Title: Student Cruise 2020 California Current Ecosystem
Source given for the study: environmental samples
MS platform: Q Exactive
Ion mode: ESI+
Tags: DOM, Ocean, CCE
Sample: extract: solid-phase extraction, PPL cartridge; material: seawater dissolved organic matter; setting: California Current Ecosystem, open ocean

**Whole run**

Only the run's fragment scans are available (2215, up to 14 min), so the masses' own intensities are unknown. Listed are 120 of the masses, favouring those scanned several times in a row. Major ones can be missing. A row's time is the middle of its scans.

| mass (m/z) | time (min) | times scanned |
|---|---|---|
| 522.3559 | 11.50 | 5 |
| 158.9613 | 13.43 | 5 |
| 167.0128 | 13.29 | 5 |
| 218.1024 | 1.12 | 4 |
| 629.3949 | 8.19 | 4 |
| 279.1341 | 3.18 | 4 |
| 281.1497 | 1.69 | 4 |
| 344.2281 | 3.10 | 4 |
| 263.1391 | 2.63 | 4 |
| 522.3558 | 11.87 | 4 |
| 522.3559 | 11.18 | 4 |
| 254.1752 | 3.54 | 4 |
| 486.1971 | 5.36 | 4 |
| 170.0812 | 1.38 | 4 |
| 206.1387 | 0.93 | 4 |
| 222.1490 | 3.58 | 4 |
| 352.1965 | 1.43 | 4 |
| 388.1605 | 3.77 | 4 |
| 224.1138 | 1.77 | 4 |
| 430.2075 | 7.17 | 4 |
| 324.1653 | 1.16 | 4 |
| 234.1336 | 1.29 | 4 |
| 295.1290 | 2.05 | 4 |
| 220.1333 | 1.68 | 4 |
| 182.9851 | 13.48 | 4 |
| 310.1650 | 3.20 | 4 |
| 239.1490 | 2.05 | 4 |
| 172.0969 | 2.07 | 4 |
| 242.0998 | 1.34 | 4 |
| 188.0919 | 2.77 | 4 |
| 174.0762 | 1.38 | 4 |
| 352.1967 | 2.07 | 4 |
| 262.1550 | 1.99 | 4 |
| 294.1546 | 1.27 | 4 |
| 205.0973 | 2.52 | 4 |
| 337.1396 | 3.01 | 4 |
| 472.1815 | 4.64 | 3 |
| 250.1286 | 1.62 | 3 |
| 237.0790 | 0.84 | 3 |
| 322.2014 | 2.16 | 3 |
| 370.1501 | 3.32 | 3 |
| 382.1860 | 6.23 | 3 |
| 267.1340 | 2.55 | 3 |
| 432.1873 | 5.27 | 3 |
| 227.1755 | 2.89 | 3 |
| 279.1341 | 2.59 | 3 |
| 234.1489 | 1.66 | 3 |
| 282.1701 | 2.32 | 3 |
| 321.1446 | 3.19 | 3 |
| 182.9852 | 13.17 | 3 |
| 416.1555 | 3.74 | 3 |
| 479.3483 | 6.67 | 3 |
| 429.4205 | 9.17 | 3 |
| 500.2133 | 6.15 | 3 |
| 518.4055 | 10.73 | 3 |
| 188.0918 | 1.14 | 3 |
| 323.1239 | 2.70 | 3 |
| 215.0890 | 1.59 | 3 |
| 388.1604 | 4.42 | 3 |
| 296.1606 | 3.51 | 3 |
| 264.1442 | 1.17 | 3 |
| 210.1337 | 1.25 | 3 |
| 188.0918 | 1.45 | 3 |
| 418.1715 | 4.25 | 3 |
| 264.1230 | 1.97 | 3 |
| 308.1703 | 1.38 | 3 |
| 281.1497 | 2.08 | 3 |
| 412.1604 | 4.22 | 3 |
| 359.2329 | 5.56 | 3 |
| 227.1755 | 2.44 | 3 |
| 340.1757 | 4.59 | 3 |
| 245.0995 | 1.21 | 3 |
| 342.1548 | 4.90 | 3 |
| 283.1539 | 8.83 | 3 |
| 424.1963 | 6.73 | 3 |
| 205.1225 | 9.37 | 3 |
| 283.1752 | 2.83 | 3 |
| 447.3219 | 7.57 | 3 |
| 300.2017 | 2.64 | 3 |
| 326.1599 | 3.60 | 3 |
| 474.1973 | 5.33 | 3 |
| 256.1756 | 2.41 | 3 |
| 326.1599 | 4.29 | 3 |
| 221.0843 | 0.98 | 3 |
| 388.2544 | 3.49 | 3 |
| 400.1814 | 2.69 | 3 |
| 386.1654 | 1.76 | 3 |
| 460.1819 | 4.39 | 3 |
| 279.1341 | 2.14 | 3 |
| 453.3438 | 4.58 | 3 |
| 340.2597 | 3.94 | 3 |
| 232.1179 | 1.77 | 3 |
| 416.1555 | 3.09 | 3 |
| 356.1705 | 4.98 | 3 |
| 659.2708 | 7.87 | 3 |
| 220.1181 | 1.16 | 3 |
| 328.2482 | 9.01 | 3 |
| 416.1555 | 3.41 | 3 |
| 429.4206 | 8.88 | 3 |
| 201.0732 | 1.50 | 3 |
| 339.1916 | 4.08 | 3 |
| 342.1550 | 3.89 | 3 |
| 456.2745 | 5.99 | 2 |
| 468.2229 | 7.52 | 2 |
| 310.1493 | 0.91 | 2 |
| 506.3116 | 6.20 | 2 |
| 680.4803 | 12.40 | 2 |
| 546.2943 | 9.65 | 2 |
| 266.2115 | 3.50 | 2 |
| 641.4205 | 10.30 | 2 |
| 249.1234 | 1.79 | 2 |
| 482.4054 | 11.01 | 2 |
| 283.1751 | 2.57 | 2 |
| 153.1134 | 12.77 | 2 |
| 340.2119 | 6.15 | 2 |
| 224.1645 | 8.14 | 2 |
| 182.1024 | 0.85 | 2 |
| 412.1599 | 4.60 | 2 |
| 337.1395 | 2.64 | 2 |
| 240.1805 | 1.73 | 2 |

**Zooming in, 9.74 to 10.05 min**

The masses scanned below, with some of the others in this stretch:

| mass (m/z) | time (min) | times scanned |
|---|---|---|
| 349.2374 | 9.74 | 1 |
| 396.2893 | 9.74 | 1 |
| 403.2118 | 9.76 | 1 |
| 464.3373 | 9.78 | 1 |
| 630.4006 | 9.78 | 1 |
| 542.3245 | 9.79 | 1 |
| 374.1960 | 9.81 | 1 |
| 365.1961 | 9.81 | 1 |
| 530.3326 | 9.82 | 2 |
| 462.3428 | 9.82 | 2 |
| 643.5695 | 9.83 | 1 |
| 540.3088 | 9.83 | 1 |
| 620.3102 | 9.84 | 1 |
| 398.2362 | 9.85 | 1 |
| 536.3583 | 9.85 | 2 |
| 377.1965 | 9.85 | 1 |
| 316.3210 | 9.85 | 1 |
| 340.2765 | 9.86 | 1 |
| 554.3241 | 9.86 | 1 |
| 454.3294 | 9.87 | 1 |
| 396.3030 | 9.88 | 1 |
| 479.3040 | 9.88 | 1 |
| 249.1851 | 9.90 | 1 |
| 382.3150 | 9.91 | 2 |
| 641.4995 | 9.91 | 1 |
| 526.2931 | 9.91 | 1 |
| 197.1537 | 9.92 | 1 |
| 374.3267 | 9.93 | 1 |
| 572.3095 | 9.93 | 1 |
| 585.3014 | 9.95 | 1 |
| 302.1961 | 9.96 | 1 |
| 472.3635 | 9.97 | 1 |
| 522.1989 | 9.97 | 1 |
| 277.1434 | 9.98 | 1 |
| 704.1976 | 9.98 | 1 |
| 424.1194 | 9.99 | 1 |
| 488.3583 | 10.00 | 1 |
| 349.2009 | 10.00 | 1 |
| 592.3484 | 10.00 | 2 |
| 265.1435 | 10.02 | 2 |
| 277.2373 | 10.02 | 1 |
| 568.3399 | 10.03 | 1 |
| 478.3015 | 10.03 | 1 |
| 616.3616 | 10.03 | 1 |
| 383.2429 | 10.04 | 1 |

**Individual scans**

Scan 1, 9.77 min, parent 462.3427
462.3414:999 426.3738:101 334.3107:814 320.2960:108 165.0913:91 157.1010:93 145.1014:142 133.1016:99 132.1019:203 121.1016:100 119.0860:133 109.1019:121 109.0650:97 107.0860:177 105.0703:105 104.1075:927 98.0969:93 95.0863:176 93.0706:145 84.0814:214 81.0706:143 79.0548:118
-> Ranked ion formulas (unconfirmed): C24H48NO7+, score 0.83. Assuming C24H48NO7+: fragment formulas: 334.3107 C22H40NO+, 320.2960 C21H38NO+, 165.0913 C10H13O2+, 157.1010 C12H13+, 145.1014 C11H13+, 133.1016 C10H13+, 121.1016 C9H13+, 119.0860 C9H11+, 109.1019 C8H13+, 109.0650 C7H9O+, 107.0860 C8H11+, 105.0703 C8H9+, 95.0863 C7H11+, 93.0706 C7H9+, 81.0706 C6H9+, 79.0548 C6H7+. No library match.

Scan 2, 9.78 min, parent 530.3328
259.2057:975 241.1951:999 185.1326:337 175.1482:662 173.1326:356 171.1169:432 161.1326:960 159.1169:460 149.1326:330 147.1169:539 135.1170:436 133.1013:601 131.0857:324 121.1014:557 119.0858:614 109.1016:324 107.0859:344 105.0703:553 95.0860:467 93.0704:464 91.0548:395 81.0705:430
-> Ion C27H48NO9+, likely [M+NH4]+ of C27H44O9; structure open.
Fragment ions: 259.2057 C18H27O+ | 241.1951 C18H25+ | 185.1326 C14H17+ | 175.1482 C13H19+ | 173.1326 C13H17+ | 171.1169 C13H15+ | 161.1326 C12H17+ | 159.1169 C12H15+ | 149.1326 C11H17+ | 147.1169 C11H15+ | 135.1170 C10H15+ | 133.1013 C10H13+ | 131.0857 C10H11+ | 121.1014 C9H13+ | 119.0858 C9H11+ | 109.1016 C8H13+ | 107.0859 C8H11+ | 105.0703 C8H9+ | 95.0860 C7H11+ | 93.0704 C7H9+ | 91.0548 C7H7+ | 81.0705 C6H9+

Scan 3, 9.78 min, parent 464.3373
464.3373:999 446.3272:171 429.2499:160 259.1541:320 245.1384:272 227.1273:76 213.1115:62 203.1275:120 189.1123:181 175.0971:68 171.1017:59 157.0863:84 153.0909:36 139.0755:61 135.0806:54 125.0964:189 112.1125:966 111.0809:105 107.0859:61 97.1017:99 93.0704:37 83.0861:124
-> Best ion formula, uncertain: C27H46NO5+.
Fragment ions: 464.3373 precursor | 446.3272 C27H44NO4+ loss of H2O | 259.1541 C13H23O5+ | 245.1384 C12H21O5+ | 203.1275 C10H19O4+ | 189.1123 C9H17O4+ | 175.0971 C8H15O4+ | 171.1017 C9H15O3+ | 157.0863 C8H13O3+ | 139.0755 C8H11O2+ | 135.0806 C9H11O+ | 125.0964 C8H13O+ | 112.1125 C7H14N+ | 111.0809 C7H11O+ | 107.0859 C8H11+ | 97.1017 C7H13+ | 83.0861 C6H11+

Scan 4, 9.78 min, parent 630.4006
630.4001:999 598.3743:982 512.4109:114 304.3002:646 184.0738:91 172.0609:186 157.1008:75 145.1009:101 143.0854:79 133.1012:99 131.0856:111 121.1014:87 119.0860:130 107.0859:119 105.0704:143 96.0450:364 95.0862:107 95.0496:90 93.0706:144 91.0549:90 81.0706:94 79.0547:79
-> Best ion formula, uncertain: C36H56NO8+.
Fragment ions: 630.4001 precursor | 598.3743 C35H52NO7+ loss of CH4O | 512.4109 C33H54NO3+ | 304.3002 C21H38N+ | 172.0609 C7H10NO4+ | 157.1008 C12H13+ | 145.1009 C11H13+ | 143.0854 C11H11+ | 133.1012 C10H13+ | 131.0856 C10H11+ | 121.1014 C9H13+ | 119.0860 C9H11+ | 107.0859 C8H11+ | 105.0704 C8H9+ | 96.0450 C5H6NO+ | 95.0862 C7H11+ | 95.0496 C6H7O+ | 93.0706 C7H9+ | 91.0549 C7H7+ | 81.0706 C6H9+ | 79.0547 C6H7+

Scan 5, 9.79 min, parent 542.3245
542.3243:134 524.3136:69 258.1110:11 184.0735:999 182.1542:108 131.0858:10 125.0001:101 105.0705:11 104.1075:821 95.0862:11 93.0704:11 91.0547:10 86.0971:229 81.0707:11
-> LPC 20:5, C28H48NO7P, [M+H]+; lysophosphatidylcholine by its class-specific fragments.
Fragment ions: 542.3243 precursor | 184.0735 C5H15NO4P+ | 182.1542 C11H20NO+ | 125.0001 C2H6O4P+ | 104.1075 C5H14NO+ | 86.0971 C5H12N+

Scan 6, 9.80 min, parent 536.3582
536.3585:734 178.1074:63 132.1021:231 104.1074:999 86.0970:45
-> Best ion formula, uncertain: C30H50NO7+. This scan alone may not settle the call.
Fragment ions: 536.3585 precursor | 178.1074 C7H16NO4+ | 132.1021 C6H14NO2+ | 104.1074 C5H14NO+ | 86.0970 C5H12N+

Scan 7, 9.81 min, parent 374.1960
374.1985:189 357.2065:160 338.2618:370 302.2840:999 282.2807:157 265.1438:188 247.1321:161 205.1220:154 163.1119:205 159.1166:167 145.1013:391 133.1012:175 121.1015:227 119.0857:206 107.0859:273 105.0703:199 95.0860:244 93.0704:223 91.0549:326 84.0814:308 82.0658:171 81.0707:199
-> Best ion formula, uncertain: C21H28NO5+. This scan alone may not settle the call.
Fragment ions: 374.1985 precursor | 265.1438 C15H21O4+ | 163.1119 C11H15O+ | 159.1166 C12H15+ | 145.1013 C11H13+ | 133.1012 C10H13+ | 121.1015 C9H13+ | 119.0857 C9H11+ | 107.0859 C8H11+ | 105.0703 C8H9+ | 95.0860 C7H11+ | 93.0704 C7H9+ | 91.0549 C7H7+ | 84.0814 C5H10N+ | 82.0658 C5H8N+ | 81.0707 C6H9+

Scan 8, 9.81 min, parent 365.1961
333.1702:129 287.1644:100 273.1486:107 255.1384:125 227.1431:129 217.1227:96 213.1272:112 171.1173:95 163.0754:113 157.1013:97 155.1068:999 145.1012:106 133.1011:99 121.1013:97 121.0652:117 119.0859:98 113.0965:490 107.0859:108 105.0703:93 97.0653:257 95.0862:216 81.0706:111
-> Ion formula C20H29O6+; adduct and structure open.
Fragment ions: 333.1702 C19H25O5+ loss of CH4O | 287.1644 C18H23O3+ loss of C2H6O3 | 273.1486 C17H21O3+ loss of C3H8O3 | 255.1384 C17H19O2+ | 227.1431 C16H19O+ | 217.1227 C14H17O2+ | 213.1272 C15H17O+ | 171.1173 C13H15+ | 163.0754 C10H11O2+ | 157.1013 C12H13+ | 155.1068 C9H15O2+ | 145.1012 C11H13+ | 133.1011 C10H13+ | 121.1013 C9H13+ | 121.0652 C8H9O+ | 119.0859 C9H11+ | 113.0965 C7H13O+ | 107.0859 C8H11+ | 105.0703 C8H9+ | 97.0653 C6H9O+ | 95.0862 C7H11+ | 81.0706 C6H9+

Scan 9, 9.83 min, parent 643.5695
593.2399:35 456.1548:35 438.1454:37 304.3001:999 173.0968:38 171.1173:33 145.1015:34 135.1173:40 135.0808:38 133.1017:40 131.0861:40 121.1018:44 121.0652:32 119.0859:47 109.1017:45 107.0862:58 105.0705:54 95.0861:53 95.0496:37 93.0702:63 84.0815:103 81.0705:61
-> By mass alone: 107.0862 C8H11+, 105.0705 C8H9+, 95.0861 C7H11+, 93.0702 C7H9+, 84.0815 C5H10N+, 81.0705 C6H9+. No formula scored well. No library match.

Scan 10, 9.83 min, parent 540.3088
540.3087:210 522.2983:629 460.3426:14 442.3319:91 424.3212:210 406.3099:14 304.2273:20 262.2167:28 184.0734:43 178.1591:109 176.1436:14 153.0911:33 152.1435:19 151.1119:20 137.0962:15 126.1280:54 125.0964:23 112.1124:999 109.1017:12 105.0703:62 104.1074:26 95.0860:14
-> Ranked ion formulas (unconfirmed): C28H47NO7P+, score 0.83; C33H43NNaO4+, score 0.12. Top candidate: [M+H]+ of C28H46NO7P. Assuming C28H47NO7P+: fragment formulas: 522.2983 C28H45NO6P+, 442.3319 C28H44NO3+, 184.0734 C5H15NO4P+, 178.1591 C12H20N+, 126.1280 C8H16N+, 112.1124 C7H14N+, 105.0703 C8H9+. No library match.

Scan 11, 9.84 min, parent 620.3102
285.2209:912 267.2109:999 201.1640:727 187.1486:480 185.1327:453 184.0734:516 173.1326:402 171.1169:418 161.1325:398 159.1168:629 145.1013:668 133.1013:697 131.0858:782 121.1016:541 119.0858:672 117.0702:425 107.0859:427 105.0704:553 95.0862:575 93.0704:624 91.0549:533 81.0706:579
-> By mass alone: 173.1326 C13H17+, 145.1013 C11H13+, 133.1013 C10H13+, 131.0858 C10H11+, 121.1016 C9H13+, 119.0858 C9H11+, 117.0702 C9H9+, 107.0859 C8H11+, 105.0704 C8H9+, 95.0862 C7H11+, 93.0704 C7H9+, 91.0549 C7H7+, 81.0706 C6H9+. Commonly read as 91.0549 (benzyl or tropylium), though other structures fit. No formula scored well. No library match.

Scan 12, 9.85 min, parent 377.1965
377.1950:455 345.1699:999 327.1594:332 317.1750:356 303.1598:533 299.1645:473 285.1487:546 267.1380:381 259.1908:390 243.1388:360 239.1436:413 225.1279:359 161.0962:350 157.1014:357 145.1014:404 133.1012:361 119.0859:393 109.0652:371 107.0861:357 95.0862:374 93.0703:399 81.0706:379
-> Ion C21H29O6+, likely [M+H]+ of C21H28O6; structure open. Likely class: Prenol lipids.
Fragment ions: 377.1950 precursor | 345.1699 C20H25O5+ loss of CH4O | 327.1594 C20H23O4+ | 317.1750 C19H25O4+ loss of C2H4O2 | 303.1598 C18H23O4+ loss of C3H6O2 | 299.1645 C19H23O3+ loss of C2H6O3 | 285.1487 C18H21O3+ loss of C3H8O3 | 267.1380 C18H19O2+ | 243.1388 C16H19O2+ | 239.1436 C17H19O+ | 225.1279 C16H17O+ | 161.0962 C11H13O+ | 157.1014 C12H13+ | 145.1014 C11H13+ | 133.1012 C10H13+ | 119.0859 C9H11+ | 109.0652 C7H9O+ | 107.0861 C8H11+ | 95.0862 C7H11+ | 93.0703 C7H9+ | 81.0706 C6H9+

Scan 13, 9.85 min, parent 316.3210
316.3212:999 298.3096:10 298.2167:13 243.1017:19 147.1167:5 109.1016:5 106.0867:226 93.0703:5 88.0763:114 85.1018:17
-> Ion formula C19H42NO2+; adduct and structure open.
Fragment ions: 316.3212 precursor | 85.1018 C6H13+

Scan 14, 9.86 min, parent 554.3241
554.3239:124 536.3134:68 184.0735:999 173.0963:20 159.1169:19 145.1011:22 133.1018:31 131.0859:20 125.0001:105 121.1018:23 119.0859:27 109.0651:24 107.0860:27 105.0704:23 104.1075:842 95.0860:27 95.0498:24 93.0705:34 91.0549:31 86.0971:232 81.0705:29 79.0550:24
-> Level 3: LPC 21:6 | C29H48NO7P | [M+H]+.
Fragment ions: 554.3239 precursor | 184.0735 C5H15NO4P+ | 125.0001 C2H6O4P+ | 104.1075 C5H14NO+ | 86.0971 C5H12N+

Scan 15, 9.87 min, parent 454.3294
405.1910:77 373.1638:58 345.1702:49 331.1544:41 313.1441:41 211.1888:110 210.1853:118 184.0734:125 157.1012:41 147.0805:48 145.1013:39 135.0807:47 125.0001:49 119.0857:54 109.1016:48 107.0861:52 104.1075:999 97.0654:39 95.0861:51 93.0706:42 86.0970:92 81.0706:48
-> A weak lead: LPC O-14:0, C22H48NO6P, [M+H]+.
Fragment ions: 210.1853 C13H24NO+ | 184.0734 C5H15NO4P+ | 157.1012 C12H13+ | 147.0805 C10H11O+ | 135.0807 C9H11O+ | 125.0001 C2H6O4P+ | 119.0857 C9H11+ | 109.1016 C8H13+ | 107.0861 C8H11+ | 104.1075 C5H14NO+ | 95.0861 C7H11+ | 93.0706 C7H9+ | 86.0970 C5H12N+ | 81.0706 C6H9+

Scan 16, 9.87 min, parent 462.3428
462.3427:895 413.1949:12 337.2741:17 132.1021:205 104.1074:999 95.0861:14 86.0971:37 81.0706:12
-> Ion formula C24H48NO7+; adduct and structure open.
Fragment ions: 462.3427 precursor | 132.1021 C6H14NO2+ | 104.1074 C5H14NO+

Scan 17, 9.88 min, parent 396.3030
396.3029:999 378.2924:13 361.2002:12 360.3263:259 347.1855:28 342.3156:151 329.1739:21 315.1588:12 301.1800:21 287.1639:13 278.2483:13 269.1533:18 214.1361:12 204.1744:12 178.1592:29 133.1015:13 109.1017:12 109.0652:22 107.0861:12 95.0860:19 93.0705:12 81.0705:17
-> By mass alone: 109.0652 C7H9O+, 95.0860 C7H11+, 81.0705 C6H9+. No formula scored well. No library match.

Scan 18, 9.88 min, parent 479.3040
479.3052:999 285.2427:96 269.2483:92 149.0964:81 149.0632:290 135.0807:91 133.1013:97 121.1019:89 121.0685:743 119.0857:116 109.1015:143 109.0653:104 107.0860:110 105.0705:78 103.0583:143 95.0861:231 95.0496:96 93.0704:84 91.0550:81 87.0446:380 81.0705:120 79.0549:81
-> Best ion formula, uncertain: C23H44NO9+. What was isolated is the M+1 isotope of that ion.

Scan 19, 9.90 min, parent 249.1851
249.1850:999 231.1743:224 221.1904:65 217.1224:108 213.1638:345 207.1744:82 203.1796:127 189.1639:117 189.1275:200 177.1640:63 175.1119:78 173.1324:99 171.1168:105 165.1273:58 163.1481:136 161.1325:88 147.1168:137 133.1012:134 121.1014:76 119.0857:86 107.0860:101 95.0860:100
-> Ion formula C16H25O2+; adduct and structure open.
Fragment ions: 249.1850 precursor | 231.1743 C16H23O+ loss of H2O | 221.1904 C15H25O+ loss of CO | 213.1638 C16H21+ loss of 2 H2O | 207.1744 C14H23O+ loss of C2H2O | 203.1796 C15H23+ loss of CH2O2 | 189.1639 C14H21+ loss of C2H4O2 | 189.1275 C13H17O+ loss of C3H8O | 177.1640 C13H21+ loss of C3H4O2 | 175.1119 C12H15O+ loss of C4H10O | 173.1324 C13H17+ loss of C3H8O2 | 171.1168 C13H15+ | 165.1273 C11H17O+ loss of C5H8O | 163.1481 C12H19+ loss of C4H6O2 | 161.1325 C12H17+ loss of C4H8O2 | 147.1168 C11H15+ | 133.1012 C10H13+ | 121.1014 C9H13+ | 119.0857 C9H11+ | 107.0860 C8H11+ | 95.0860 C7H11+

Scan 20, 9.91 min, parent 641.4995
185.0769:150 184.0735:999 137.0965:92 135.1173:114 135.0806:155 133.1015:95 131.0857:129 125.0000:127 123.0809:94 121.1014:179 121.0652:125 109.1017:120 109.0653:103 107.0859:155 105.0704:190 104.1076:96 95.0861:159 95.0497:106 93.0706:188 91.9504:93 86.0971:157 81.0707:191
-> By mass alone: 137.0965 C9H13O+, 135.1173 C10H15+, 135.0806 C9H11O+, 133.1015 C10H13+, 131.0857 C10H11+, 123.0809 C8H11O+, 121.1014 C9H13+, 121.0652 C8H9O+, 109.1017 C8H13+, 109.0653 C7H9O+, 107.0859 C8H11+, 105.0704 C8H9+, 104.1076 C5H14NO+, 95.0861 C7H11+, 95.0497 C6H7O+, 93.0706 C7H9+, 86.0971 C5H12N+, 81.0707 C6H9+. No formula scored well. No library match.

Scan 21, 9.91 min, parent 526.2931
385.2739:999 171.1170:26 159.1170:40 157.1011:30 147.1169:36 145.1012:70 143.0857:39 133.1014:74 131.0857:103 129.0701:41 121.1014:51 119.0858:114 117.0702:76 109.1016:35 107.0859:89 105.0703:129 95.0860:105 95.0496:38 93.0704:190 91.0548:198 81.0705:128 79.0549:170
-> [M+H]+ of LPE 22:6, C27H44NO7P (rule-based lipid annotation).
Fragment ions: 145.1012 C11H13+ | 133.1014 C10H13+ | 131.0857 C10H11+ | 129.0701 C10H9+ | 121.1014 C9H13+ | 119.0858 C9H11+ | 117.0702 C9H9+ | 107.0859 C8H11+ | 105.0703 C8H9+ | 95.0860 C7H11+ | 93.0704 C7H9+ | 91.0548 C7H7+ | 81.0705 C6H9+ | 79.0549 C6H7+

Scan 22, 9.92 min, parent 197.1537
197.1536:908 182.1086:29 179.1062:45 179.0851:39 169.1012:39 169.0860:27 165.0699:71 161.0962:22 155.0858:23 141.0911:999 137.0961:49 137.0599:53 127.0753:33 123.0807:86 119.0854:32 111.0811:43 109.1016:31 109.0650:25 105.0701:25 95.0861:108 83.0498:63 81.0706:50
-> Ion C12H21O2+, likely [M+H]+ of C12H20O2; structure open.
Fragment ions: 197.1536 precursor | 141.0911 C8H13O2+ loss of C4H8 | 137.0961 C9H13O+ loss of C3H8O | 123.0807 C8H11O+ loss of C4H10O | 111.0811 C7H11O+ loss of C5H10O | 95.0861 C7H11+ | 83.0498 C5H7O+ | 81.0706 C6H9+

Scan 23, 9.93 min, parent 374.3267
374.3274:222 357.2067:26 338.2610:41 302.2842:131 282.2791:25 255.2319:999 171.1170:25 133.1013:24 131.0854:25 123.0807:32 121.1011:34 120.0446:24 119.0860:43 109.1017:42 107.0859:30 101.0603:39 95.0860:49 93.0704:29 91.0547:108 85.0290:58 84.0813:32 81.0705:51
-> Best ion formula, uncertain: C21H44NO4+.
Fragment ions: 374.3274 precursor | 255.2319 C16H31O2+ | 119.0860 C9H11+ | 109.1017 C8H13+ | 95.0860 C7H11+ | 91.0547 C7H7+ | 85.0290 C4H5O2+ | 81.0705 C6H9+

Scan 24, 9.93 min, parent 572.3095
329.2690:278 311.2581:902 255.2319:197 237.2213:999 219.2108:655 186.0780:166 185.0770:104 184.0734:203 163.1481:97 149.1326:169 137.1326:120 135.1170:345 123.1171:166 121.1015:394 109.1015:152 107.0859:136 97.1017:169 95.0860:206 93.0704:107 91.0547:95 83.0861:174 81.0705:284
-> Likely the lipid SQMG 16:1 (C25H46O11S, [M+NH4]+).
Fragment ions: 329.2690 C19H37O4+ | 255.2319 C16H31O2+ | 237.2213 C16H29O+ | 219.2108 C16H27+ | 163.1481 C12H19+ | 149.1326 C11H17+ | 137.1326 C10H17+ | 135.1170 C10H15+ | 123.1171 C9H15+ | 121.1015 C9H13+ | 109.1015 C8H13+ | 107.0859 C8H11+ | 97.1017 C7H13+ | 95.0860 C7H11+ | 93.0704 C7H9+ | 91.0547 C7H7+ | 83.0861 C6H11+ | 81.0705 C6H9+

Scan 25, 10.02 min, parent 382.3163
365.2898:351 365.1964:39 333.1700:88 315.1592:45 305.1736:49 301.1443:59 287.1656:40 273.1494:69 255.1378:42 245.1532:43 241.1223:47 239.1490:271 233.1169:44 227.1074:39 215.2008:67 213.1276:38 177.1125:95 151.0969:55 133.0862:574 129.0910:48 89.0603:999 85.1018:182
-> Ion C19H44NO6+, likely [M+NH4]+ of C19H40O6; structure open. Likely class: Organooxygen compounds.
Fragment ions: 239.1490 C10H23O6+ | 177.1125 C8H17O4+ | 151.0969 C6H15O4+ | 133.0862 C6H13O3+ | 129.0910 C7H13O2+ | 89.0603 C4H9O2+ | 85.1018 C6H13+

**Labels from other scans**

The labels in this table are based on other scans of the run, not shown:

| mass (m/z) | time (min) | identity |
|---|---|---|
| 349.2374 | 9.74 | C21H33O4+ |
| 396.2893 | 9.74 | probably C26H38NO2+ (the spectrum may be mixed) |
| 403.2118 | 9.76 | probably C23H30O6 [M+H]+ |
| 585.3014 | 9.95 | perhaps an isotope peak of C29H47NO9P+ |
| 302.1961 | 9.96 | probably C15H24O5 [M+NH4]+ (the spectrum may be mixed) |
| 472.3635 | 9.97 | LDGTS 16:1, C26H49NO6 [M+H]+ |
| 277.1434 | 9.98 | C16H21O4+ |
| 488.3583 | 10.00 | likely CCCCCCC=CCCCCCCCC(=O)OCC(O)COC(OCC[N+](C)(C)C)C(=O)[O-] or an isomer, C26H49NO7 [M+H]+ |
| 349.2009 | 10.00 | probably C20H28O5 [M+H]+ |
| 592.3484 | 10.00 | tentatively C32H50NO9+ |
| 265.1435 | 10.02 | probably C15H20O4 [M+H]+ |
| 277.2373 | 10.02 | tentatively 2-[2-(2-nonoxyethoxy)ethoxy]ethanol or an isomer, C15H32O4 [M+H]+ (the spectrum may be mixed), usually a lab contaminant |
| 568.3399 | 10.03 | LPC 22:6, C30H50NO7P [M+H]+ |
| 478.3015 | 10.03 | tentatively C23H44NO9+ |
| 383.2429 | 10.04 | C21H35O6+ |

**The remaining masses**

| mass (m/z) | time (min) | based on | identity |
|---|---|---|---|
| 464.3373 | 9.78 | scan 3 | tentatively C27H46NO5+ |
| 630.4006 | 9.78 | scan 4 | tentatively C36H56NO8+ |
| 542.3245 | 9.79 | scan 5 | LPC 20:5, C28H48NO7P [M+H]+ |
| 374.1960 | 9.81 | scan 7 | tentatively C21H28NO5+ |
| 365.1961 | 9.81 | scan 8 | C20H29O6+ |
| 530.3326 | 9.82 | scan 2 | probably C27H44O9 [M+NH4]+ |
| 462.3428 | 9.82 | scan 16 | C24H48NO7+ |
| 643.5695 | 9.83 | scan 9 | not assigned |
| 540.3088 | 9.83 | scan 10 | not assigned |
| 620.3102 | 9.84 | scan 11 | not assigned |
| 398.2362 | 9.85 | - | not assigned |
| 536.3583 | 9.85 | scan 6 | tentatively C30H50NO7+ |
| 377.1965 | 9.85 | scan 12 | probably C21H28O6 [M+H]+ |
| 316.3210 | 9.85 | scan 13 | C19H42NO2+ |
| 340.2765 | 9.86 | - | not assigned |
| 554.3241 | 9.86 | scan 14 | LPC 21:6, C29H48NO7P [M+H]+ |
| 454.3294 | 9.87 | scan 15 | tentatively LPC O-14:0, C22H48NO6P [M+H]+ |
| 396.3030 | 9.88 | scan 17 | not assigned |
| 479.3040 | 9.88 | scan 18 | perhaps an isotope peak of C23H44NO9+ |
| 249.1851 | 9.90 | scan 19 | C16H25O2+ |
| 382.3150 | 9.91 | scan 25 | probably C19H40O6 [M+NH4]+ |
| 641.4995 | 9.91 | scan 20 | not assigned |
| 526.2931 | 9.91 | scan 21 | LPE 22:6, C27H44NO7P [M+H]+ |
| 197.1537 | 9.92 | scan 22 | probably C12H20O2 [M+H]+ |
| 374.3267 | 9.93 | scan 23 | tentatively C21H44NO4+ |
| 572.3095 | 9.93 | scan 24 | likely SQMG 16:1, C25H46O11S [M+NH4]+ |
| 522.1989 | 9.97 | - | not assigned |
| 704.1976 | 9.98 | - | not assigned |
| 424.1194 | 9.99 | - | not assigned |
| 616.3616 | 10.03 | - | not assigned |